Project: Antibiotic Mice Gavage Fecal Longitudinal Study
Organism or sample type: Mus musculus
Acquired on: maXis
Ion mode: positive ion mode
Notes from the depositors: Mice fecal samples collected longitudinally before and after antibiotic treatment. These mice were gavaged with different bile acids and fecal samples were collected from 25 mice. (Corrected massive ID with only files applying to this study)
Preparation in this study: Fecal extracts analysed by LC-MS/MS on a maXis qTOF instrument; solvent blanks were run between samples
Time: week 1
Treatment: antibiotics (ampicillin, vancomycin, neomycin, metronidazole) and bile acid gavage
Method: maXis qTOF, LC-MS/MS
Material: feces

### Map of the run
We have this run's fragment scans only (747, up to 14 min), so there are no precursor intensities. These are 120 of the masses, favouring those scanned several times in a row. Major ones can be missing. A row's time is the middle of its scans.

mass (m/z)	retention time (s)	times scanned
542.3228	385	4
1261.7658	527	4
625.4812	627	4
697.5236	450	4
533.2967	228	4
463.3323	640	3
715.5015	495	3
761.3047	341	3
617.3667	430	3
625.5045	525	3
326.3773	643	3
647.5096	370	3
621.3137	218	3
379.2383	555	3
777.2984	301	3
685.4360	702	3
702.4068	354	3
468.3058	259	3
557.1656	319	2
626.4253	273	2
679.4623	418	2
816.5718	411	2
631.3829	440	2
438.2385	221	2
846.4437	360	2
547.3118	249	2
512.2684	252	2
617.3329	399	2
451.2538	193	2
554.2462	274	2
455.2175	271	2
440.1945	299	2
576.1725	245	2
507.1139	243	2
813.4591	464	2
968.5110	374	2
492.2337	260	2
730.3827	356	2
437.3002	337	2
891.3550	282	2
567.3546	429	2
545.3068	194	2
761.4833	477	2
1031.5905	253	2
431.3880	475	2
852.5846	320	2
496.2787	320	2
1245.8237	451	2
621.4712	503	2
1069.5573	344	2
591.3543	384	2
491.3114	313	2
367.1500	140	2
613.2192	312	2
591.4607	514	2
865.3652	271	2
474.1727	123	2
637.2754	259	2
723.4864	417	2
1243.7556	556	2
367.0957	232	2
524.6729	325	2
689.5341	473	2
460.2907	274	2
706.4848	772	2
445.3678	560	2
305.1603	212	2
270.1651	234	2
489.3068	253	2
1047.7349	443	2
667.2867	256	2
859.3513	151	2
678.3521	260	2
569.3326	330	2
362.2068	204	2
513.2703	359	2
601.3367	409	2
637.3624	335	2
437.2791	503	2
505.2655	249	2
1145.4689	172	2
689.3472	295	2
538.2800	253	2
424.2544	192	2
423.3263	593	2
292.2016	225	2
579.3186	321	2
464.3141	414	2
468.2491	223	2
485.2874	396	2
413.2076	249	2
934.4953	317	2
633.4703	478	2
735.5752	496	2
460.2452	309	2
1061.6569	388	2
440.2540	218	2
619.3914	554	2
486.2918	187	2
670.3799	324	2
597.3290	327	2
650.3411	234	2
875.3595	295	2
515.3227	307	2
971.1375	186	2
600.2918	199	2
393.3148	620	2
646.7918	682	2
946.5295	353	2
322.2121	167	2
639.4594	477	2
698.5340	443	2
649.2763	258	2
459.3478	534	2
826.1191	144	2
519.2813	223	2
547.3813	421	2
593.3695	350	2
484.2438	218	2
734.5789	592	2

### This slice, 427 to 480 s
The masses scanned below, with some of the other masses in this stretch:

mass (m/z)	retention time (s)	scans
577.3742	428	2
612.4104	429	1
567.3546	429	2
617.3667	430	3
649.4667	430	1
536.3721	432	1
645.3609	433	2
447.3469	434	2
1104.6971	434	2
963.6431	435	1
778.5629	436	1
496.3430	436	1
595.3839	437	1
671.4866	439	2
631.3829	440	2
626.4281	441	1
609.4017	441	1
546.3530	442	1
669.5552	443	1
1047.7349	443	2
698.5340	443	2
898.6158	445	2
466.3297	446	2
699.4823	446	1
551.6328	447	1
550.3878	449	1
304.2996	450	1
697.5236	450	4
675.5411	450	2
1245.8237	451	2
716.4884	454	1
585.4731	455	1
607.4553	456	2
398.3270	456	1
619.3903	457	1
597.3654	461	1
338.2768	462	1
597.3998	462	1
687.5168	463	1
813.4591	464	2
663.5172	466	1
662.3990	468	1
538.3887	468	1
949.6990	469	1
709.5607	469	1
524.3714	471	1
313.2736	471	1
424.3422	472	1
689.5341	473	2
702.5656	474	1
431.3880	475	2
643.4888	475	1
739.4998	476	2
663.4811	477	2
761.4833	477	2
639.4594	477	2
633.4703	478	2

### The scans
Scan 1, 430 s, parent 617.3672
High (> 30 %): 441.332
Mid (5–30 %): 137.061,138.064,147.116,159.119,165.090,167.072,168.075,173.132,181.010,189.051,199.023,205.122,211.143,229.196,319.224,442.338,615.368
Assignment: Likely formula C33H54O9 ([M+Na]+, ion C33H54NaO9+). This scan alone may not settle the call. (p = 0.77).
Peak assignments:
- 147.116 C11H15+
- 165.090 C10H13O2+
- 173.132 C13H17+
- 181.010 C6H6NaO5+
- 189.051 C9H10NaO3+
- 199.023 C8H7O6+
- 205.122 C13H17O2+
- 229.196 C17H25+
- 319.224 C18H32NaO3+
- 441.332 C27H46NaO3+

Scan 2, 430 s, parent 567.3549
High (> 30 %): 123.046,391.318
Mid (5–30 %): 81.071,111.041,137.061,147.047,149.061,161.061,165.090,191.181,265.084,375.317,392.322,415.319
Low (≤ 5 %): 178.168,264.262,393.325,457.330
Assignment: Ion formula probably C31H51O9+. This scan alone may not settle the call.

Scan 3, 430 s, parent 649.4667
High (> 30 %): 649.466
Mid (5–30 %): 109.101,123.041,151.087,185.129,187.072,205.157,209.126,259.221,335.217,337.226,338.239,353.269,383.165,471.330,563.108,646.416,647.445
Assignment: Low-mass fragments fit 151.087 C8H11N2O+, 109.101 C8H13+.

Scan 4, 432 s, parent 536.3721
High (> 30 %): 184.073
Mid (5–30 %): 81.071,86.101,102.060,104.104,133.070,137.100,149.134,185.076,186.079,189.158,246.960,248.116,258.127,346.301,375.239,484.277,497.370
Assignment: Likely formula C27H54NO7P ([M+H]+, ion C27H55NO7P+). (p = 0.72).
Peak assignments:
- 184.073 C5H15NO4P+

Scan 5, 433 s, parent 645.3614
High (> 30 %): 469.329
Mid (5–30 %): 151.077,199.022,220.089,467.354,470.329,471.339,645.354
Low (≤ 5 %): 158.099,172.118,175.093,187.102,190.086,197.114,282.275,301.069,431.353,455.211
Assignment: Ion formula probably C34H54NaO10+. (p = 0.80).
Peak assignments:
- 197.114 C9H18NaO3+
- 199.022 C6H8NaO6+
- 431.353 C28H47O3+
- 469.329 C28H46NaO4+
- 645.354 C34H54NaO10+ precursor

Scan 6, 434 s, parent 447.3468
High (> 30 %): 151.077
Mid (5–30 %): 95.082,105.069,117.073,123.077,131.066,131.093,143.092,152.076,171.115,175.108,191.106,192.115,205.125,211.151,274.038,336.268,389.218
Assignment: Ion formula C28H47O4+; adduct and structure open. This scan alone may not settle the call.

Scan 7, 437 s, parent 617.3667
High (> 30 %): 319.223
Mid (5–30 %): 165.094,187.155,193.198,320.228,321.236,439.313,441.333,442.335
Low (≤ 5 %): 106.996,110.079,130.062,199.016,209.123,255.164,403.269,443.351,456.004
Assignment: Ion formula probably C33H54NaO9+. This scan alone may not settle the call. (p = 0.74).
Peak assignments:
- 319.223 C18H32NaO3+
- 441.333 C27H46NaO3+

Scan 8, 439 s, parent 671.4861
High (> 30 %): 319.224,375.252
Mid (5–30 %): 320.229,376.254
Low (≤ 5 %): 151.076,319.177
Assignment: Ion formula probably C39H68NaO7+.
Peak assignments:
- 151.076 C9H11O2+
- 319.224 C18H32NaO3+

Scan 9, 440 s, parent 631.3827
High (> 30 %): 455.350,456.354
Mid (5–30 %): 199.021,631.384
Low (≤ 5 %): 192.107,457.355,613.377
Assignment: Ion formula probably C34H56NaO9+. This scan alone may not settle the call. (p = 0.86).
Peak assignments:
- 199.021 C6H8NaO6+
- 631.384 C34H56NaO9+ precursor

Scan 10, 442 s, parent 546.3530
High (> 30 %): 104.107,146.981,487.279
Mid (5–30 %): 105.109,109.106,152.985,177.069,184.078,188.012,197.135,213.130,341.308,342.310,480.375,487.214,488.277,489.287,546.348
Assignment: A weak lead: LPC 18:0, C26H54NO7P, [M+Na]+. This scan alone may not settle the call. (p = 0.55).
Peak assignments:
- 104.107 C5H14NO+
- 146.981 C2H5NaO4P+
- 341.308 C24H39N+•
- 487.279 C23H45NaO7P+
- 546.348 C26H54NNaO7P+ precursor

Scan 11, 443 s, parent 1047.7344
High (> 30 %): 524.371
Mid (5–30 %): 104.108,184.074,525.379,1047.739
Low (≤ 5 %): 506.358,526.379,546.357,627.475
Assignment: Comes out with scan 10, and together they fit one molecule, C26H54NO7P, as [M+Na]+ there and [2M+H]+ here. So this ion is probably C52H109N2O14P2+.

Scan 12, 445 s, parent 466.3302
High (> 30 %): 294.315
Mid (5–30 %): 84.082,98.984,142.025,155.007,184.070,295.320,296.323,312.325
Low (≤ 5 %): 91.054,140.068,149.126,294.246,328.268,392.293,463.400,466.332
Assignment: Likely formula C23H48NO6P ([M+H]+, ion C23H49NO6P+). (p = 0.94). Likely class: Glycerophospholipids.
Structure candidates for C23H48NO6P [M+H]+, most likely first:
- CCCCCCCCC=CCCCCCCCCNCCOP(=O)(O)OCC(O)CO (in silico), p=0.09
- not listed, p=0.91
Peak assignments:
- 98.984 H4O4P+
- 294.315 C20H40N+
- 312.325 C20H42NO+
- 466.332 C23H49NO6P+ precursor

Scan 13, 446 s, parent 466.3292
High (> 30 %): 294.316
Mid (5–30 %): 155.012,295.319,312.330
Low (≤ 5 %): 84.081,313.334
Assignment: Lipid LPE O-18:1 (C23H48NO6P, [M+H]+), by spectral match.
Peak assignments:
- 294.316 C20H40N+

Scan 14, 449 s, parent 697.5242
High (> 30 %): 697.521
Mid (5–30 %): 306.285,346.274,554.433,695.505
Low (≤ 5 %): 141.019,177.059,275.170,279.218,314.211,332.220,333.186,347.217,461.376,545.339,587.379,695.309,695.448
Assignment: Ion formula probably C37H75N2NaO6P+. This ion alone may not settle the call.

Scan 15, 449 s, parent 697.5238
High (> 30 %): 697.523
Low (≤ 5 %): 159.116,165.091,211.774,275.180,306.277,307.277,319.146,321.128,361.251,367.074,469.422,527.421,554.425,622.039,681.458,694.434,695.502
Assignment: Ion formula probably C37H75N2NaO6P+. This ion alone may not settle the call.

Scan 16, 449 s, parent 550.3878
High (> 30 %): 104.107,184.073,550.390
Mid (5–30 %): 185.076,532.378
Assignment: Fragments are those of a lysophosphatidylcholine. Mass fits LPC 20:1, C28H56NO7P, as [M+H]+. The chain is known only by its carbons and double bonds.
Peak assignments:
- 104.107 C5H14NO+
- 184.073 C5H15NO4P+
- 550.390 C28H57NO7P+ precursor

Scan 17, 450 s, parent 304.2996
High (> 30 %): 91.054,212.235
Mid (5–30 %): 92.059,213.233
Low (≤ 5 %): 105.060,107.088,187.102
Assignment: [M]+ of C21H38N: Benzododecinium, CCCCCCCCCCCC[N+](C)(C)Cc1ccccc1, or an isomer much like it. This scan alone may not settle the call. (p = 0.90).
Peak assignments:
- 91.054 C7H7+

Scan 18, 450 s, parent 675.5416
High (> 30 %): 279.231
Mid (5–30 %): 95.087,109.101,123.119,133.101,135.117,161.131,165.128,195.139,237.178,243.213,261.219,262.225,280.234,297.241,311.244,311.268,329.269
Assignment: A weak lead: PE-Cer 35:1;O2, C37H75N2O6P, [M+H]+. This scan alone may not settle the call. (p = 0.69).
Peak assignments:
- 109.101 C8H13+
- 133.101 C10H13+
- 135.117 C10H15+
- 165.128 C11H17O+
- 279.231 C18H31O2+
- 297.241 C18H33O3+
- 311.244 C14H36N2O3P+
- 311.268 C18H35N2O2+

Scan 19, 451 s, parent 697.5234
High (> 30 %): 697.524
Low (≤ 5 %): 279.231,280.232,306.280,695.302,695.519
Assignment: Elutes with scan 18, and the two masses fit one molecule, C37H75N2O6P, as [M+H]+ there and [M+Na]+ here. A weak lead: PE-Cer 35:1;O2, C37H75N2O6P, [M+Na]+. This ion alone may not settle the call. (p = 0.65).
Peak assignments:
- 279.231 C18H31O2+

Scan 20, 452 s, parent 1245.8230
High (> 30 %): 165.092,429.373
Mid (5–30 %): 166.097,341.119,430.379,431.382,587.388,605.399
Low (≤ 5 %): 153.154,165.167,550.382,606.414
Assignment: Ion formula probably C70H117O18+. This ion alone may not settle the call.

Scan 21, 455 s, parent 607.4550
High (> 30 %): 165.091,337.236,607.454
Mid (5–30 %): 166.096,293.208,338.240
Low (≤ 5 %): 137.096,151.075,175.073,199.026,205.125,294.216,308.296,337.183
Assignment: Ion formula probably C34H64NaO7+.
Peak assignments:
- 151.075 C9H11O2+
- 165.091 C10H13O2+
- 175.073 C9H12NaO2+
- 293.208 C16H30NaO3+
- 607.454 C34H64NaO7+ precursor

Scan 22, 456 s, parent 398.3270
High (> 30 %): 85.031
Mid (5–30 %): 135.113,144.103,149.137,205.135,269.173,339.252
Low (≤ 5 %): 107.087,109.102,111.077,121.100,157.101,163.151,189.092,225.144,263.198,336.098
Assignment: Ion formula C23H44NO4+; adduct and structure open. This scan alone may not settle the call. Much of the strong signal is not assigned to this ion.

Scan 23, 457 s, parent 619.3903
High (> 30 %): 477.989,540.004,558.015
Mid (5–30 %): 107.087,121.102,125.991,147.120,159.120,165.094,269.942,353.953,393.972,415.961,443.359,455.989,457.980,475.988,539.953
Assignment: Low-mass fragments fit 121.102 C9H13+.

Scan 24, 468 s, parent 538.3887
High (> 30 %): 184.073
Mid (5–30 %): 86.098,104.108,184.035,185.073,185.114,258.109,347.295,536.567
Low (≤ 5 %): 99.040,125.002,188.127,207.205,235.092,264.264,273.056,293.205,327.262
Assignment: [M+H]+ of LPC 19:0, C27H56NO7P (rule-based lipid annotation).
Peak assignments:
- 104.108 C5H14NO+
- 184.073 C5H15NO4P+
- 188.127 C9H18NO3+
- 258.109 C8H21NO6P+

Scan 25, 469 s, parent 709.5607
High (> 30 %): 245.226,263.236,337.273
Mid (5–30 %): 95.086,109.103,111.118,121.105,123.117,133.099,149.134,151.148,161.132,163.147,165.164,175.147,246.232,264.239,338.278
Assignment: Ion formula C42H77O8+; adduct and structure open. (p = 1.00).
Peak assignments:
- 111.118 C8H15+
- 123.117 C9H15+
- 151.148 C11H19+
- 161.132 C12H17+
- 163.147 C12H19+
- 165.164 C12H21+
- 175.147 C13H19+
- 245.226 C18H29+
- 263.236 C18H31O+
- 337.273 C21H37O3+

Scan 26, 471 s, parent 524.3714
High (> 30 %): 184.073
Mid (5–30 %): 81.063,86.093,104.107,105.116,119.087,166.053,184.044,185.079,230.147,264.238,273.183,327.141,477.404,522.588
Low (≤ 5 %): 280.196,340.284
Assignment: Fragments are those of a lysophosphatidylcholine. Mass fits LPC 18:0, C26H54NO7P, as [M+H]+.
Peak assignments:
- 104.107 C5H14NO+
- 184.073 C5H15NO4P+
- 340.284 C20H38NO3+

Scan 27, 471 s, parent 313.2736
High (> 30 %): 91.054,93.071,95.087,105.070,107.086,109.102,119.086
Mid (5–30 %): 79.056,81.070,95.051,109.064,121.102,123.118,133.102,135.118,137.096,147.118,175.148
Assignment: Likely formula C19H36O3 ([M+H]+, ion C19H37O3+). This scan alone may not settle the call. (p = 0.79).
Peak assignments:
- 81.070 C6H9+
- 91.054 C7H7+
- 105.070 C8H9+
- 107.086 C8H11+
- 109.064 C7H9O+
- 109.102 C8H13+
- 119.086 C9H11+
- 121.102 C9H13+
- 137.096 C9H13O+

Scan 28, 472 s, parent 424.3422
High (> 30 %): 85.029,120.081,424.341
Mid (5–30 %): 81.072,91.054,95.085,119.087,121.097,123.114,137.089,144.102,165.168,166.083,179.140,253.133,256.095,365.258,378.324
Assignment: Ion formula C25H46NO4+; adduct and structure open. (p = 0.99).
Peak assignments:
- 85.029 C4H5O2+
- 91.054 C7H7+
- 95.085 C7H11+
- 120.081 C8H10N+
- 144.102 C7H14NO2+
- 424.341 C25H46NO4+ precursor

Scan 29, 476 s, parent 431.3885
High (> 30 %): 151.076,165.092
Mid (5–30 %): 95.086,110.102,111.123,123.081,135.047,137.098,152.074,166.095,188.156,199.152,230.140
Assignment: Ion formula C29H51O2+; adduct and structure open. This scan alone may not settle the call.

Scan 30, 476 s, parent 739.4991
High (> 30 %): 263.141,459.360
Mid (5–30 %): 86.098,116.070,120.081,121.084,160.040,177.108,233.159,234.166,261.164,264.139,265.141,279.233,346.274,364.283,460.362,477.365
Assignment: Likely formula C42H66N4O7 ([M+H]+, ion C42H67N4O7+). (p = 0.95).
Peak assignments:
- 116.070 C5H10NO2+
- 120.081 C8H10N+
- 160.040 C9H6NO2+
- 261.164 C20H21+
- 263.141 C17H17N3+•
- 346.274 C22H36NO2+
- 477.365 C23H49N4O6+

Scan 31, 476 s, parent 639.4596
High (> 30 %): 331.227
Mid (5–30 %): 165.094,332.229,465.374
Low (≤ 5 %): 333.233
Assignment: Ion formula probably C38H64NaO6+. (p = 0.73).
Peak assignments:
- 331.227 C21H31O3+

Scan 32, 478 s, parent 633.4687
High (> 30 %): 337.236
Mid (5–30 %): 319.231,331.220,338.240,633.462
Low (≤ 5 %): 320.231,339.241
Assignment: Ion formula probably C36H66NaO7+. This scan alone may not settle the call. (p = 0.74)

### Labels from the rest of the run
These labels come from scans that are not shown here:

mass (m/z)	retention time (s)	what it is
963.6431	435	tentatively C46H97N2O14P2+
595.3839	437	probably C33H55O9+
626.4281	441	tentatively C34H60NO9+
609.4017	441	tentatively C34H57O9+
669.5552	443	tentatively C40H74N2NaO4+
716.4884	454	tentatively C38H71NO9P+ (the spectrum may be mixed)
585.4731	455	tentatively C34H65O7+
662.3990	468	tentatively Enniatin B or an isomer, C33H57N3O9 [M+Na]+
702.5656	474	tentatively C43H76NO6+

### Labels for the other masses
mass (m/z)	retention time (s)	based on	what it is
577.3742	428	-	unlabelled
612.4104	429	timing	probably [M+NH4]+ of the molecule that gives 617.3667 (C33H54O9)
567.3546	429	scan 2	tentatively C31H51O9+
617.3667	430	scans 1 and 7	probably C33H54O9 [M+Na]+
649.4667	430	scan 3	unlabelled
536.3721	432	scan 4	probably C27H54NO7P [M+H]+
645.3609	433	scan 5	tentatively C34H54NaO10+
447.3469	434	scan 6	probably C28H47O4+
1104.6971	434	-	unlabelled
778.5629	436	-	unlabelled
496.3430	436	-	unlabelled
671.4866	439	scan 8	tentatively C39H68NaO7+
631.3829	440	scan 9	tentatively C34H56NaO9+
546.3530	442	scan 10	tentatively LPC 18:0, C26H54NO7P [M+Na]+
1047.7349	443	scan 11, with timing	probably [2M+H]+ of the molecule that gives 546.3530 (tentatively LPC 18:0)
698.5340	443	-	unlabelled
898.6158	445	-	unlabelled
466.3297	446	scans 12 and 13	putatively LPE O-18:1, C23H48NO6P [M+H]+
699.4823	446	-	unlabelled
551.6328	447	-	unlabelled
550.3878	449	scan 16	LPC 20:1, C28H56NO7P [M+H]+
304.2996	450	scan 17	likely Benzododecinium or an isomer, C21H38N [M]+, usually a lab contaminant
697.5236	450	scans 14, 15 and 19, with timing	probably [M+Na]+ of the molecule that gives 675.5411 (tentatively PE-Cer 35:1;O2)
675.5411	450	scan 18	tentatively PE-Cer 35:1;O2, C37H75N2O6P [M+H]+
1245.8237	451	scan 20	tentatively C70H117O18+
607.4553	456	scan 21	tentatively C34H64NaO7+
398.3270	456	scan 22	probably C23H44NO4+ (the spectrum may be mixed)
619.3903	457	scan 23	unlabelled
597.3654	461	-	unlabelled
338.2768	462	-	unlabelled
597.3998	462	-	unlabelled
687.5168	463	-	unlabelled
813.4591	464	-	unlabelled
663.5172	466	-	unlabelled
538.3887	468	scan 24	LPC 19:0, C27H56NO7P [M+H]+
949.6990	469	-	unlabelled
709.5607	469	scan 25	C42H77O8+
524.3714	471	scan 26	LPC 18:0, C26H54NO7P [M+H]+
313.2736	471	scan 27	probably C19H36O3 [M+H]+
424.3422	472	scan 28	C25H46NO4+
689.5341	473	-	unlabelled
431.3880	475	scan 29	probably C29H51O2+
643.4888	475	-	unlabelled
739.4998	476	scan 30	probably C42H66N4O7 [M+H]+
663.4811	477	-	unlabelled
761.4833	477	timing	probably [M+Na]+ of the molecule that gives 739.4998 (C42H66N4O7)
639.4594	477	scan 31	tentatively C38H64NaO6+
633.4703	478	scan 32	tentatively C36H66NaO7+

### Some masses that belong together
- At 430 s, 2 masses probably come from one molecule, C33H54O9: 617.3667 [M+Na]+ and 612.4104 [M+NH4]+.
- At 442 s, 2 masses probably come from one molecule, tentatively LPC 18:0 (C26H54NO7P): 546.3530 [M+Na]+ and 1047.7349 [2M+H]+.
- At 450 s, 2 masses probably come from one molecule, tentatively PE-Cer 35:1;O2 (C37H75N2O6P): 675.5411 [M+H]+ and 697.5236 [M+Na]+.
- At 476 s, 2 masses probably come from one molecule, C42H66N4O7: 739.4998 [M+H]+ and 761.4833 [M+Na]+.